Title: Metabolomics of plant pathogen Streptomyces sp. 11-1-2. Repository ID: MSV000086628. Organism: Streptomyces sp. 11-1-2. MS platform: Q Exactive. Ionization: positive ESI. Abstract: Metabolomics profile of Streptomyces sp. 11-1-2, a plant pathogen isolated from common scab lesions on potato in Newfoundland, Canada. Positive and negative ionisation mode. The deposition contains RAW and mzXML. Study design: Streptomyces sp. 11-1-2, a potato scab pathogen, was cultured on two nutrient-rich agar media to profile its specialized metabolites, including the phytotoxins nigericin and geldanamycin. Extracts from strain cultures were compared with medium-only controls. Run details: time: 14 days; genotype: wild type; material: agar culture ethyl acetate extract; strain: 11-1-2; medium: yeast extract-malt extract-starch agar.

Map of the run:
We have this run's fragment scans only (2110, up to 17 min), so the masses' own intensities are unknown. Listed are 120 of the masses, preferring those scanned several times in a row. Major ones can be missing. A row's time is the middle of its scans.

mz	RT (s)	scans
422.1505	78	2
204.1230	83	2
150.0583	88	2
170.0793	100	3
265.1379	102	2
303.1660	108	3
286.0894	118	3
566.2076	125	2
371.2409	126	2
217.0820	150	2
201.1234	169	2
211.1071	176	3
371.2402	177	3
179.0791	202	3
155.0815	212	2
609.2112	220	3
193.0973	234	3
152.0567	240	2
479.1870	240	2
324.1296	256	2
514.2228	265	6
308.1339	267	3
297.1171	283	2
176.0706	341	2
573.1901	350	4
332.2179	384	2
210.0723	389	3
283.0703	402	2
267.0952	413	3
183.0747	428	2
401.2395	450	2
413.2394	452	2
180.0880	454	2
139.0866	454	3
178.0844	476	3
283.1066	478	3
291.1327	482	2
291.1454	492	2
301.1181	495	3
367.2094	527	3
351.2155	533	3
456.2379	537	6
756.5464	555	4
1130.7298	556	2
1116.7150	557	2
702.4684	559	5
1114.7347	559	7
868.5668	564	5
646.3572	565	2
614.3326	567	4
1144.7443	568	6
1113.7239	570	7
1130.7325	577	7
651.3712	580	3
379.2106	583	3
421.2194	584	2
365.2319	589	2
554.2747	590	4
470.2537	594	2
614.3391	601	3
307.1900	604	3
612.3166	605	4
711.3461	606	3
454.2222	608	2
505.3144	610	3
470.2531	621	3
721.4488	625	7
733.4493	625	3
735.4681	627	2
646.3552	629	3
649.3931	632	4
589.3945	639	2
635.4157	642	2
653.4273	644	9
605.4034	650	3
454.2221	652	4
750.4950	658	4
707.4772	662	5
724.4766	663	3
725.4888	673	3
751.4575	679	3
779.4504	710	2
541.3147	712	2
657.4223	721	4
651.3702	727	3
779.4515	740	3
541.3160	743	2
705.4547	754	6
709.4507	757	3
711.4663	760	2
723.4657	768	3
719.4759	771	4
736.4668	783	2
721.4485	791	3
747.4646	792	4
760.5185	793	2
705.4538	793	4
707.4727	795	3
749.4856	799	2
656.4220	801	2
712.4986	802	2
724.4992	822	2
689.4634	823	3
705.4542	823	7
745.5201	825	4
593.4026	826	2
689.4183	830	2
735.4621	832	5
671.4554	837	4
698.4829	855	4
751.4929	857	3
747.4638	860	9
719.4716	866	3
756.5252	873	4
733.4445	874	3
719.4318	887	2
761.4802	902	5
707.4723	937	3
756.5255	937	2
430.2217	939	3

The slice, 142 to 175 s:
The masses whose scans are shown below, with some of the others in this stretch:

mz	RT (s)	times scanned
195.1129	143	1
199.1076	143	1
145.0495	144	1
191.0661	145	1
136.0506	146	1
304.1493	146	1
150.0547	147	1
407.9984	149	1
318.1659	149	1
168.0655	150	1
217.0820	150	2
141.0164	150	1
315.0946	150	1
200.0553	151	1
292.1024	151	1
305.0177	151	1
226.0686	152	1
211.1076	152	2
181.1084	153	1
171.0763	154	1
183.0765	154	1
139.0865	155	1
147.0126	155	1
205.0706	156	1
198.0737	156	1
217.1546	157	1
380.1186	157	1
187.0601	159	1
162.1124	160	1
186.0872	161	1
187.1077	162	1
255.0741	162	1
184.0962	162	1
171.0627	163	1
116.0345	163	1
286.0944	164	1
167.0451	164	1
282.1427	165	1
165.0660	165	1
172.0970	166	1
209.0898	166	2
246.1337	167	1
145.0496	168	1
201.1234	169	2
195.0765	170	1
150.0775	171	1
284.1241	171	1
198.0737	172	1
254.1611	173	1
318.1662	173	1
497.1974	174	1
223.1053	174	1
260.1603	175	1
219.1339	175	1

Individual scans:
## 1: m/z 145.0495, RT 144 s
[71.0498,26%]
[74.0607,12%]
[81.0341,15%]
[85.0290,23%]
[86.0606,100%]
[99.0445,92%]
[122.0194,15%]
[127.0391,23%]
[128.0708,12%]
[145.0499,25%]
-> Composition C6H9O4+; not identified further. (p = 1.00).
Peak assignments: 71.0498 = C4H7O+ loss of C2H2O3; 81.0341 = C5H5O+ loss of CH2O2 + H2O; 85.0290 = C4H5O2+ loss of C2H4O2; 99.0445 = C5H7O2+ loss of CH2O2; 127.0391 = C6H7O3+ loss of H2O; 145.0499 = C6H9O4+ precursor

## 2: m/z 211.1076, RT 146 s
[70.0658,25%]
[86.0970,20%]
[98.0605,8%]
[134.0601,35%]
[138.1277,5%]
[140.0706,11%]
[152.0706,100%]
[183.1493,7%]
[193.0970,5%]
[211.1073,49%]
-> [M+H]+ of C10H14N2O3; best candidate, uncertain: CC(=O)NCc1c(CO)cnc(C)c1O. (p = 0.61).
Peak assignments: 70.0658 = C4H8N+; 86.0970 = C5H12N+; 98.0605 = C5H8NO+; 134.0601 = C8H8NO+ loss of C2H7NO2; 140.0706 = C7H10NO2+ loss of C3H5NO; 152.0706 = C8H10NO2+ loss of C2H5NO; 193.0970 = C10H13N2O2+ loss of H2O; 211.1073 = C10H15N2O3+ precursor
Structure candidates for C10H14N2O3 [M+H]+, most likely first: CC(=O)NCc1c(CO)cnc(C)c1O, p=61%; CC(=O)NCc1c(C)cc(C)n(O)c1=O, p=4%; none of these, p=35%

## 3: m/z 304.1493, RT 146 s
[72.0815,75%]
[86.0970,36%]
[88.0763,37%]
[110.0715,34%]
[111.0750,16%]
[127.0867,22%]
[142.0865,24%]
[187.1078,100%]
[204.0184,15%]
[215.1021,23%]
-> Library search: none. No formula scored well. Small ions: 142.0865 C7H12NO2+, 127.0867 C6H11N2O+, 110.0715 C5H8N3+, 86.0970 C5H12N+. Possible markers: 110.0715 (histidine immonium), 86.0970 (leucine or isoleucine immonium).

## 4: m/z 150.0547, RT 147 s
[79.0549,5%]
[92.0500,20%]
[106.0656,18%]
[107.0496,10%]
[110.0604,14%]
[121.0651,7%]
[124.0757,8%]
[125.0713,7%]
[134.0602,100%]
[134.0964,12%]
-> Composition C8H8NO2+; not identified further.

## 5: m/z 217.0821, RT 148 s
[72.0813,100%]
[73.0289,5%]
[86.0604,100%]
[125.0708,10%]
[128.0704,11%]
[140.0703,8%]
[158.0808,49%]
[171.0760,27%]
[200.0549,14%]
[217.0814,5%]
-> Ion C8H13N2O5+, likely [M+H]+ of C8H12N2O5; structure open. (p = 0.76). Class: Carboxylic acids and derivatives.
Peak assignments: 72.0813 = C4H10N+; 73.0289 = C3H5O2+; 86.0604 = C4H8NO+; 125.0708 = C6H9N2O+ loss of C2H4O4; 128.0704 = C6H10NO2+ loss of C2H3NO3; 140.0703 = C7H10NO2+ loss of CH3NO3; 158.0808 = C7H12NO3+ loss of CHNO2; 171.0760 = C7H11N2O3+ loss of CH2O2; 200.0549 = C8H10NO5+ loss of NH3; 217.0814 = C8H13N2O5+ precursor

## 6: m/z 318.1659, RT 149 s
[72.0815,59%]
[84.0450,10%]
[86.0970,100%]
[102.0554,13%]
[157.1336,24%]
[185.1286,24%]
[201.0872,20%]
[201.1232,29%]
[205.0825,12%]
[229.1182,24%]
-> Ion C13H24N3O6+, likely [M+H]+ of C13H23N3O6; structure open. (p = 0.98).
Peak assignments: 72.0815 = C4H10N+; 84.0450 = C4H6NO+; 86.0970 = C5H12N+; 102.0554 = C4H8NO2+; 157.1336 = C8H17N2O+; 185.1286 = C9H17N2O2+; 201.0872 = C8H13N2O4+; 201.1232 = C9H17N2O3+; 205.0825 = C7H13N2O5+; 229.1182 = C10H17N2O4+ loss of C3H7NO2

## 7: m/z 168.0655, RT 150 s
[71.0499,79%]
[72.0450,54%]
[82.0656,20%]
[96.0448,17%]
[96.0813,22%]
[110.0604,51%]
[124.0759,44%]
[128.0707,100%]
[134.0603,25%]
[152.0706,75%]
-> Composition C8H10NO3+; not identified further. (p = 0.98).
Peak assignments: 71.0499 = C4H7O+ loss of C4H3NO2; 72.0450 = C3H6NO+ loss of C5H4O2; 82.0656 = C5H8N+ loss of C3H2O3; 96.0448 = C5H6NO+ loss of C3H4O2; 96.0813 = C6H10N+ loss of C2O3; 110.0604 = C6H8NO+ loss of C2H2O2; 124.0759 = C7H10NO+ loss of CO2

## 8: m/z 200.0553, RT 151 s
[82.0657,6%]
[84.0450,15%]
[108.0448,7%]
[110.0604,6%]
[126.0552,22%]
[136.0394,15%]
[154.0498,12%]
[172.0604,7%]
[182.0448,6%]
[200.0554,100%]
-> Appears at about the same time as scan 5, and the two masses fit one molecule, C8H12N2O5, as [M+H]+ there and [M+H-NH3]+ here. The ion is then C8H10NO5+.
Peak assignments: 82.0657 = C5H8N+; 84.0450 = C4H6NO+; 108.0448 = C6H6NO+ loss of C2H4O4; 110.0604 = C6H8NO+ loss of C2H2O4; 126.0552 = C6H8NO2+ loss of C2H2O3; 136.0394 = C7H6NO2+ loss of CH2O2 + H2O; 154.0498 = C7H8NO3+ loss of CH2O2; 172.0604 = C7H10NO4+ loss of CO; 182.0448 = C8H8NO4+ loss of H2O; 200.0554 = C8H10NO5+ precursor

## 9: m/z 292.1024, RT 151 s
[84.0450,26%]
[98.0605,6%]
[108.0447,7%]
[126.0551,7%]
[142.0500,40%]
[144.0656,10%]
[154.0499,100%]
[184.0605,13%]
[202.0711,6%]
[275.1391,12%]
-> Composition C11H18NO8+; not identified further. (p = 0.98).
Peak assignments: 84.0450 = C4H6NO+; 98.0605 = C5H8NO+; 108.0447 = C6H6NO+; 126.0551 = C6H8NO2+; 142.0500 = C6H8NO3+; 144.0656 = C6H10NO3+; 154.0499 = C7H8NO3+; 184.0605 = C8H10NO4+; 202.0711 = C8H12NO5+ loss of C3H6O3

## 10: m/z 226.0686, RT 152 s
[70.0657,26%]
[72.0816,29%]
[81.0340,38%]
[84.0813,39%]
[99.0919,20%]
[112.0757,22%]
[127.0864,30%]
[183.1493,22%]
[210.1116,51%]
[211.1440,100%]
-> Composition C8H13NNaO5+; not identified further. Another ion of the same compound would help confirm this.

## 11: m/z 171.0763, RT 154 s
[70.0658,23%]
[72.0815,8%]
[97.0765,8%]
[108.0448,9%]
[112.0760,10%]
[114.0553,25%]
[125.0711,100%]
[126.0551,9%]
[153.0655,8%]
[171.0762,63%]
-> Composition C7H11N2O3+; not identified further. (p = 1.00). Class: Carboxylic acids and derivatives.
Peak assignments: 70.0658 = C4H8N+; 72.0815 = C4H10N+ loss of C3HNO3; 97.0765 = C5H9N2+ loss of C2H2O3; 108.0448 = C6H6NO+ loss of CH5NO2; 112.0760 = C6H10NO+ loss of CHNO2; 114.0553 = C5H8NO2+ loss of C2H3NO; 125.0711 = C6H9N2O+ loss of CH2O2; 126.0551 = C6H8NO2+ loss of CH3NO; 153.0655 = C7H9N2O2+ loss of H2O; 171.0762 = C7H11N2O3+ precursor

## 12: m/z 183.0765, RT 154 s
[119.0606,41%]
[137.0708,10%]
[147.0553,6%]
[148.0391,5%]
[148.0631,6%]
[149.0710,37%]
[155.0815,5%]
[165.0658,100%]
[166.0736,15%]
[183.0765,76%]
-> Ion C8H11N2O3+, likely [M+H]+ of C8H10N2O3; structure open. (p = 0.95).
Peak assignments: 119.0606 = C7H7N2+ loss of CH2O2 + H2O; 137.0708 = C7H9N2O+ loss of CH2O2; 147.0553 = C8H7N2O+ loss of 2 H2O; 148.0391 = C8H6NO2+ loss of H2O + NH3; 155.0815 = C7H11N2O2+ loss of CO; 165.0658 = C8H9N2O2+ loss of H2O; 166.0736 = C8H10N2O2+•; 183.0765 = C8H11N2O3+ precursor
Structure candidates for C8H10N2O3 [M+H]+, most likely first: Cc1ncc(CO)c(C=NO)c1O, p=39%; Cc1c(CO)cnc(C=NO)c1O, p=8%; none of these, p=53%

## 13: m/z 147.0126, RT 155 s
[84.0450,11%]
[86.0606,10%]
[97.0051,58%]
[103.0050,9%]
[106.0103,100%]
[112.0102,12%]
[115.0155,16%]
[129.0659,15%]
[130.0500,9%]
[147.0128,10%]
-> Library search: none. No formula scored well.

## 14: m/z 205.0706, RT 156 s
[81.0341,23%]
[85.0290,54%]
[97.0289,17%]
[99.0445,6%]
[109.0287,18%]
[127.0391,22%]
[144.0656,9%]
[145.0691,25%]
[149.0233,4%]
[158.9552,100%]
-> Tentative composition C8H13O6+. (p = 0.84).
Peak assignments: 81.0341 = C5H5O+; 85.0290 = C4H5O2+; 97.0289 = C5H5O2+; 99.0445 = C5H7O2+; 109.0287 = C6H5O2+; 127.0391 = C6H7O3+ loss of C2H6O3

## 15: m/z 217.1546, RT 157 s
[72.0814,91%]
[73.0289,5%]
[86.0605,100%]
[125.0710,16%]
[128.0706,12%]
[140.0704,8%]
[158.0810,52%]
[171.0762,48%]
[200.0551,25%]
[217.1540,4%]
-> Ion C10H21N2O3+, likely [M+H]+ of C10H20N2O3; structure open. (p = 0.96). Class: Carboxylic acids and derivatives.
Peak assignments: 72.0814 = C4H10N+; 73.0289 = C3H5O2+; 86.0605 = C4H8NO+; 128.0706 = C6H10NO2+ loss of C4H11NO; 140.0704 = C7H10NO2+; 158.0810 = C7H12NO3+ loss of C3H9N; 217.1540 = C10H21N2O3+ precursor

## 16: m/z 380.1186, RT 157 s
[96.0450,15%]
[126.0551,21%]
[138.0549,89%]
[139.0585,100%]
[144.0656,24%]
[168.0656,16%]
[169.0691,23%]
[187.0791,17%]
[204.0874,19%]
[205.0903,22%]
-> Ion C14H22NO11+, likely [M+H]+ of C14H21NO11; structure open. (p = 0.93). Class: Organooxygen compounds.
Peak assignments: 96.0450 = C5H6NO+; 126.0551 = C6H8NO2+; 138.0549 = C7H8NO2+; 144.0656 = C6H10NO3+; 168.0656 = C8H10NO3+; 204.0874 = C8H14NO5+
Structure candidates, most likely first: CC(=O)NC1C(O)OC(CO)C(O)C1OC1OC(C(=O)O)=CC(O)C1O as [M+H]+, p=32%; CC(=O)NC1C(O)OC(CO)C(OC2OC(C(=O)O)=CC(O)C2O)C1O as [M+H]+, p=24%; CC(=O)NC(C=O)C(OC1OC(C(=O)O)=CC(O)C1O)C(O)C(O)CO as [M+H]+, p=11%; beta-GlcpA-(1->3)-GalpNAc, CC(=O)NC1C(O)OC(CO)C(O)C1OC1OC(C(=O)O)C(O)C(O)C1O as [M+H-H2O]+, p=4%; CC(=O)NC1C(O)OC(CO)C(OC2OC(OC=O)=CC(O)C2O)C1O as [M+H]+, p=3%; none of these, p=26%

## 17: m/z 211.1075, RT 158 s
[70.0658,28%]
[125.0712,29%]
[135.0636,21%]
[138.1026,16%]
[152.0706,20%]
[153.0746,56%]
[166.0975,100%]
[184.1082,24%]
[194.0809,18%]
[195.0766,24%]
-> Tentative composition C10H15N2O3+.

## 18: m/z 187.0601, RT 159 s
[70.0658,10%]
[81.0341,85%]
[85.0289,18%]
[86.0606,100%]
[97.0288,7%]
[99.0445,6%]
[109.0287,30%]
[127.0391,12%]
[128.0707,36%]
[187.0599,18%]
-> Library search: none. No formula scored well. Neutral losses: C2H4O2 to 127.0391. Small ions: 127.0391 C6H7O3+, 109.0287 C6H5O2+, 99.0445 C5H7O2+, 97.0288 C5H5O2+, 85.0289 C4H5O2+, 81.0341 C5H5O+.

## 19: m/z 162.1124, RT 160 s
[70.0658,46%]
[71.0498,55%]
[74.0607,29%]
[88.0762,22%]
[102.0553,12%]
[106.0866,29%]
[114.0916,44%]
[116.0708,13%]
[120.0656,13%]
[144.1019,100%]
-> Composition C7H16NO3+; not identified further. (p = 1.00).
Peak assignments: 70.0658 = C4H8N+ loss of C3H8O3; 71.0498 = C4H7O+ loss of C3H9NO2; 74.0607 = C3H8NO+ loss of C4H8O2; 88.0762 = C4H10NO+ loss of C3H6O2; 102.0553 = C4H8NO2+ loss of C3H8O; 106.0866 = C4H12NO2+ loss of C3H4O; 114.0916 = C6H12NO+ loss of CH4O2; 116.0708 = C5H10NO2+ loss of C2H6O; 120.0656 = C4H10NO3+ loss of C3H6; 144.1019 = C7H14NO2+ loss of H2O

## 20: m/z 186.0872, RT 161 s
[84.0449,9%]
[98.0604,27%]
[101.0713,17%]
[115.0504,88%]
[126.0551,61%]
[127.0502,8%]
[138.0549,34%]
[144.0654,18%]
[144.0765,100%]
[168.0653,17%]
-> Ion C7H12N3O3+, likely [M+H]+ of C7H11N3O3; structure open. (p = 0.84).
Peak assignments: 84.0449 = C4H6NO+; 98.0604 = C5H8NO+ loss of C2H4N2O2; 101.0713 = C4H9N2O+ loss of C3H3NO2; 115.0504 = C4H7N2O2+ loss of C3H5NO; 126.0551 = C6H8NO2+ loss of CH4N2O; 127.0502 = C5H7N2O2+ loss of C2H5NO; 144.0654 = C6H10NO3+ loss of CH2N2; 144.0765 = C5H10N3O2+ loss of C2H2O

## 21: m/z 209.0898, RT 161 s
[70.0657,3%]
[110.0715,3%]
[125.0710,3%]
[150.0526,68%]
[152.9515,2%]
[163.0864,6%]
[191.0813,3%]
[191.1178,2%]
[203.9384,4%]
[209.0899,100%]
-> Ion C8H14N2NaO3+, likely [M+Na]+ of C8H14N2O3; structure open. (p = 0.85).
Peak assignments: 70.0657 = C4H8N+; 125.0710 = C6H9N2O+ loss of C2H5NaO2; 150.0526 = C6H9NNaO2+ loss of C2H5NO; 209.0899 = C8H14N2NaO3+ precursor
Structure candidates for C8H14N2O3 [M+Na]+, most likely first: 1-(3-amino-3-oxopropyl)pyrrolidine-2-carboxylic acid, NC(=O)CCN1CCCC1C(=O)O, p=45%; 4-[(4-amino-4-oxobutan-2-yl)amino]but-2-enoic acid, CC(CC(N)=O)NCC=CC(=O)O, p=5%; none of these, p=50%

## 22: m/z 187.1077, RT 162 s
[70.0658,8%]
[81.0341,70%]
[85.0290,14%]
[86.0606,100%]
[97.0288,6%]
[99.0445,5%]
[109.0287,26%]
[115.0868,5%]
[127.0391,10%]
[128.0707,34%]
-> Appears at about the same time as scan 21, and the two masses fit one molecule, C8H14N2O3, as [M+Na]+ there and [M+H]+ here. That would make the ion C8H15N2O3+.
Peak assignments: 70.0658 = C4H8N+; 81.0341 = C5H5O+; 85.0290 = C4H5O2+; 86.0606 = C4H8NO+; 97.0288 = C5H5O2+ loss of C3H10N2O; 99.0445 = C5H7O2+ loss of C3H8N2O; 109.0287 = C6H5O2+; 115.0868 = C5H11N2O+ loss of C3H4O2; 127.0391 = C6H7O3+ loss of C2H8N2; 128.0707 = C6H10NO2+ loss of C2H5NO

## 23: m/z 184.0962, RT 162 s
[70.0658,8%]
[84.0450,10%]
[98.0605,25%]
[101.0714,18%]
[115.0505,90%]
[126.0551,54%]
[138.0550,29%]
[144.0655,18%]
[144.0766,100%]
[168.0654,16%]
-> Composition C9H14NO3+; not identified further. Some main peaks are unassigned, so the spectrum may be mixed.

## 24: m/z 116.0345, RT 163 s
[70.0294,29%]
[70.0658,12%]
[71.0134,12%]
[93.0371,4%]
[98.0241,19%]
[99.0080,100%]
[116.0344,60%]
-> Ion C4H6NO3+, likely [M+H]+ of C4H5NO3; structure open. (p = 0.96).
Peak assignments: 70.0294 = C3H4NO+ loss of CH2O2; 71.0134 = C3H3O2+ loss of CH3NO; 98.0241 = C4H4NO2+ loss of H2O; 99.0080 = C4H3O3+ loss of NH3; 116.0344 = C4H6NO3+ precursor
Structure candidates for C4H5NO3 [M+H]+, most likely first: Maleamic acid, NC(=O)C=CC(=O)O, p=35%; 1H-pyrrole-2,3,5-triol, Oc1cc(O)c(O)[nH]1, p=4%; 4-hydroxy-2-oxobut-3-enamide, NC(=O)C(=O)C=CO, p=4%; none of these, p=57%

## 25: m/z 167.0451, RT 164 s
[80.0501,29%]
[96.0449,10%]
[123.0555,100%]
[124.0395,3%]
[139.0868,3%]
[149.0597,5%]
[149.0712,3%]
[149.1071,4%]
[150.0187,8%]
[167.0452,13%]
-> Ion C7H7N2O3+, likely [M+H]+ of C7H6N2O3; structure open. (p = 0.92). Class: Pyridines and derivatives.
Peak assignments: 80.0501 = C5H6N+ loss of C2HNO3; 96.0449 = C5H6NO+ loss of C2HNO2; 123.0555 = C6H7N2O+ loss of CO2; 150.0187 = C7H4NO3+ loss of NH3; 167.0452 = C7H7N2O3+ precursor

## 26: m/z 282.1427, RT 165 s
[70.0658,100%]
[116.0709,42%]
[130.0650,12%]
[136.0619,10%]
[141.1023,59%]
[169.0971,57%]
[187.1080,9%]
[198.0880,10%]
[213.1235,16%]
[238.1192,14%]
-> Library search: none. No formula scored well. Small ions: 169.0971 C8H13N2O2+, 141.1023 C7H13N2O+, 136.0619 C5H6N5+, 116.0709 C5H10NO2+.

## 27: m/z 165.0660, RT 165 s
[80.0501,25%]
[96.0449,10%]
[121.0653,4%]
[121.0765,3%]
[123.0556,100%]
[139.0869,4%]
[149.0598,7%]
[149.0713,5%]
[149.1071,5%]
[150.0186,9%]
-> [M+H]+ of C8H8N2O2; a weak lead is N-acetylpyridine-4-carboxamide, CC(=O)NC(=O)c1ccncc1 or something close to it. (p = 0.51).
Peak assignments: 80.0501 = C5H6N+ loss of C3H3NO2; 96.0449 = C5H6NO+ loss of C3H3NO; 123.0556 = C6H7N2O+ loss of C2H2O
Structure candidates for C8H8N2O2 [M+H]+, most likely first: N-acetylpyridine-4-carboxamide, CC(=O)NC(=O)c1ccncc1, p=26%; N-acetylpyridine-3-carboxamide, CC(=O)NC(=O)c1cccnc1, p=7%; none of these, p=67%

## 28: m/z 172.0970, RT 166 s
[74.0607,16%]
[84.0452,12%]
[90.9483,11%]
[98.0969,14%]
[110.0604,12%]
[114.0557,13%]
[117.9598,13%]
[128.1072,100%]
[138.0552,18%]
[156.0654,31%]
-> Composition C8H14NO3+; not identified further. (p = 0.94).
Peak assignments: 74.0607 = C3H8NO+ loss of C5H6O2; 84.0452 = C4H6NO+ loss of C4H8O2; 98.0969 = C6H12N+ loss of C2H2O3; 110.0604 = C6H8NO+ loss of C2H6O2; 114.0557 = C5H8NO2+ loss of C3H6O; 128.1072 = C7H14NO+ loss of CO2; 138.0552 = C7H8NO2+; 156.0654 = C7H10NO3+ loss of CH4

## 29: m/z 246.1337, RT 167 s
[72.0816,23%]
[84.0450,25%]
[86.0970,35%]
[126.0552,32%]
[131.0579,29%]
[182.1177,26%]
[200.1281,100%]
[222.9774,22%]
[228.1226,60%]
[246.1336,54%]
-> Composition C11H20NO5+; not identified further. (p = 0.98).
Peak assignments: 72.0816 = C4H10N+; 84.0450 = C4H6NO+; 86.0970 = C5H12N+; 126.0552 = C6H8NO2+; 182.1177 = C10H16NO2+ loss of CH2O2 + H2O; 200.1281 = C10H18NO3+ loss of CH2O2; 228.1226 = C11H18NO4+ loss of H2O; 246.1336 = C11H20NO5+ precursor

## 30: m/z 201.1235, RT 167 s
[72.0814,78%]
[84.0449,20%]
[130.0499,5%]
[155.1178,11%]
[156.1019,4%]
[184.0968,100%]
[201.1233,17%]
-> Ion C9H17N2O3+, likely [M+H]+ of C9H16N2O3; structure open. (p = 0.75). Class: Carboxylic acids and derivatives.
Peak assignments: 72.0814 = C4H10N+; 84.0449 = C4H6NO+; 130.0499 = C5H8NO3+ loss of C4H9N; 155.1178 = C8H15N2O+ loss of CH2O2; 184.0968 = C9H14NO3+ loss of NH3; 201.1233 = C9H17N2O3+ precursor
Structure candidates for C9H16N2O3 [M+H]+, most likely first: 2-amino-5-oxo-5-pyrrolidin-1-ylpentanoic acid, NC(CCC(=O)N1CCCC1)C(=O)O (in silico), p=19%; none of these, p=81%

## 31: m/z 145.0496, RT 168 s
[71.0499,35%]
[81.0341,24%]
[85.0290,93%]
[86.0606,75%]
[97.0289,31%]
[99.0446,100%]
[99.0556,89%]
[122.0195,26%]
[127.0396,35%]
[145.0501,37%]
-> Composition C6H9O4+; not identified further. (p = 1.00).
Peak assignments: 71.0499 = C4H7O+ loss of C2H2O3; 81.0341 = C5H5O+ loss of CH2O2 + H2O; 85.0290 = C4H5O2+ loss of C2H4O2; 97.0289 = C5H5O2+ loss of CH4O2; 99.0446 = C5H7O2+ loss of CH2O2; 127.0396 = C6H7O3+ loss of H2O; 145.0501 = C6H9O4+ precursor

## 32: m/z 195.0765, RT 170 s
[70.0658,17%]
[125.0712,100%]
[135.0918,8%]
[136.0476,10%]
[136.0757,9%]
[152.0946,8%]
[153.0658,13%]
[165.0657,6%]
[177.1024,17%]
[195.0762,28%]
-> Composition C9H11N2O3+; not identified further. (p = 0.98).
Peak assignments: 70.0658 = C4H8N+; 125.0712 = C6H9N2O+ loss of C3H2O2; 136.0757 = C8H10NO+ loss of CHNO2; 153.0658 = C7H9N2O2+ loss of C2H2O; 165.0657 = C8H9N2O2+ loss of CH2O; 195.0762 = C9H11N2O3+ precursor
Structure candidates for C9H12N2O4 [M+H-H2O]+, most likely first: O=C(O)CC1NC(=O)C2CCCN2C1=O, p=45%; none of these, p=55%

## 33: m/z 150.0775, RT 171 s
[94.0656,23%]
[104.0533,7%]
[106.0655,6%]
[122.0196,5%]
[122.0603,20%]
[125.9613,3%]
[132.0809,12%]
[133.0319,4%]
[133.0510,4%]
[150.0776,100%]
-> Tentative composition C6H8N5+. This spectrum alone may not be enough to confirm it.

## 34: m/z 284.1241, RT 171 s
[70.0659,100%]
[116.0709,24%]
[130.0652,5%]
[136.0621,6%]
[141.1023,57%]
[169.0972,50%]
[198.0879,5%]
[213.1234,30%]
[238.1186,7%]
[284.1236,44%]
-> Tentative composition C12H18N3O5+. This spectrum alone may not be enough to confirm it. (p = 0.75).
Peak assignments: 70.0659 = C4H8N+; 116.0709 = C5H10NO2+; 130.0652 = C9H8N+; 141.1023 = C7H13N2O+; 169.0972 = C8H13N2O2+; 198.0879 = C8H12N3O3+ loss of C4H6O2; 213.1234 = C10H17N2O3+ loss of C2HNO2; 238.1186 = C11H16N3O3+ loss of CH2O2; 284.1236 = C12H18N3O5+ precursor
Structure candidates for C12H17N3O5 [M+H]+, most likely first: O=C(O)CNC(=O)C1CCCN1C(=O)C1CCC(=O)N1 (in silico), p=11%; O=C1CCC(C(=O)NCC(=O)N2CCCC2C(=O)O)N1, p=4%; none of these, p=85%

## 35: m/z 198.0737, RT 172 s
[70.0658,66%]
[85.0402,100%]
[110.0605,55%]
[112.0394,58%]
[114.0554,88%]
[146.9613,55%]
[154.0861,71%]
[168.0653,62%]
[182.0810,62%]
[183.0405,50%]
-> Composition C7H13NNaO4+; not identified further. Another ion of the same compound would help confirm this.

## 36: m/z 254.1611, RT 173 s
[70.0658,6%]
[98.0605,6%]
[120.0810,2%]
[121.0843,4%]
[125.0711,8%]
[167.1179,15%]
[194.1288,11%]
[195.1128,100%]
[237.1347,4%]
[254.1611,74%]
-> Composition C11H20N5O2+; not identified further. (p = 1.00). Class: Carboxylic acids and derivatives.
Peak assignments: 70.0658 = C4H8N+; 98.0605 = C5H8NO+; 125.0711 = C6H9N2O+; 167.1179 = C9H15N2O+ loss of C2H5N3O; 194.1288 = C10H16N3O+ loss of CH4N2O; 195.1128 = C10H15N2O2+ loss of CH5N3; 254.1611 = C11H20N5O2+ precursor

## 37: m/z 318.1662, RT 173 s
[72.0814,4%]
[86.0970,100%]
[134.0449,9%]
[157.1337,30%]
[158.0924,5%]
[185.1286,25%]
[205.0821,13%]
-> Ion C13H24N3O6+, likely [M+H]+ of C13H23N3O6; structure open. (p = 1.00).
Peak assignments: 86.0970 = C5H12N+; 134.0449 = C4H8NO4+; 157.1337 = C8H17N2O+; 158.0924 = C6H12N3O2+; 185.1286 = C9H17N2O2+; 205.0821 = C7H13N2O5+

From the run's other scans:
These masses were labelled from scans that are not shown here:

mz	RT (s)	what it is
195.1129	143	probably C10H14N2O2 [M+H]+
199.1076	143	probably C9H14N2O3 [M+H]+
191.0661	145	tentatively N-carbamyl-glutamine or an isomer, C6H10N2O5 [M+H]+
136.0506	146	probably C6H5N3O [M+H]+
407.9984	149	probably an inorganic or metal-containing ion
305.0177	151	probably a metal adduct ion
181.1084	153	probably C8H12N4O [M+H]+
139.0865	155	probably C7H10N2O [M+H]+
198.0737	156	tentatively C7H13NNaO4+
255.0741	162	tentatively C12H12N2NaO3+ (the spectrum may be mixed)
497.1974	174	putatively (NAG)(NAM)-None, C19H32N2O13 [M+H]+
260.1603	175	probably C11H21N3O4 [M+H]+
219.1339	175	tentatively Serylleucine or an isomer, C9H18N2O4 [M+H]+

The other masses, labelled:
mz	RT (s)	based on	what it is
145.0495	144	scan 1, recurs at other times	C6H9O4+ (perhaps background, or a peak's tail)
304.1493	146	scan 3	unknown
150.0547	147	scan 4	probably C8H8NO2+
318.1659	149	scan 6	probably C13H23N3O6 [M+H]+
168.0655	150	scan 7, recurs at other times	C8H10NO3+ (perhaps background, or a peak's tail)
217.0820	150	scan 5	probably C8H12N2O5 [M+H]+
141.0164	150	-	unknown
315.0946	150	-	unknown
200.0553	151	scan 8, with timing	probably [M+H-NH3]+ of the molecule that gives 217.0820 (C8H12N2O5)
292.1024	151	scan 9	C11H18NO8+
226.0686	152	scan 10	probably C8H13NNaO5+
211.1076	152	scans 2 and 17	tentatively CC(=O)NCc1c(CO)cnc(C)c1O, C10H14N2O3 [M+H]+
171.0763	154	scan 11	C7H11N2O3+
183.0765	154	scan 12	probably C8H10N2O3 [M+H]+
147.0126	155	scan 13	unknown
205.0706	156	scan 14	tentatively C8H13O6+
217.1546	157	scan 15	probably C10H20N2O3 [M+H]+
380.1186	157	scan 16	probably C14H21NO11 [M+H]+
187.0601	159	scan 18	unknown
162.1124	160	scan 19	C7H16NO3+
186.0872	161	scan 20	probably C7H11N3O3 [M+H]+
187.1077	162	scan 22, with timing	probably [M+H]+ of the molecule that gives 209.0898 (C8H14N2O3)
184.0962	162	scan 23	probably C9H14NO3+ (the spectrum may be mixed)
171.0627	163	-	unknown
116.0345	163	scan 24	probably C4H5NO3 [M+H]+
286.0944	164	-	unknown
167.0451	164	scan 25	probably C7H6N2O3 [M+H]+
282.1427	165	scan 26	unknown
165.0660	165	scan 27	tentatively N-acetylpyridine-4-carboxamide or an isomer, C8H8N2O2 [M+H]+
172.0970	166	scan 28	C8H14NO3+
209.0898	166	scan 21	probably C8H14N2O3 [M+Na]+
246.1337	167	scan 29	C11H20NO5+
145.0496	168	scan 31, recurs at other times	C6H9O4+ (perhaps background, or a peak's tail)
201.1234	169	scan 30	probably C9H16N2O3 [M+H]+
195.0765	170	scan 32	C9H11N2O3+
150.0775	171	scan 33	tentatively C6H8N5+
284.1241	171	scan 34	tentatively C12H18N3O5+
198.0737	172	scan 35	probably C7H13NNaO4+
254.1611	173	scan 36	C11H20N5O2+
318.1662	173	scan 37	probably C13H23N3O6 [M+H]+
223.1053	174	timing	probably [M+Na]+ of the molecule that gives 201.1234 (C9H16N2O3)

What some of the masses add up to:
- At 150 s, 2 masses probably come from one molecule, C8H12N2O5: 217.0820 [M+H]+ and 200.0553 [M+H-NH3]+.
- At 166 s, 2 masses probably come from one molecule, C8H14N2O3: 209.0898 [M+Na]+ and 187.1077 [M+H]+.
- At 169 s, 2 masses probably come from one molecule, C9H16N2O3: 201.1234 [M+H]+ and 223.1053 [M+Na]+.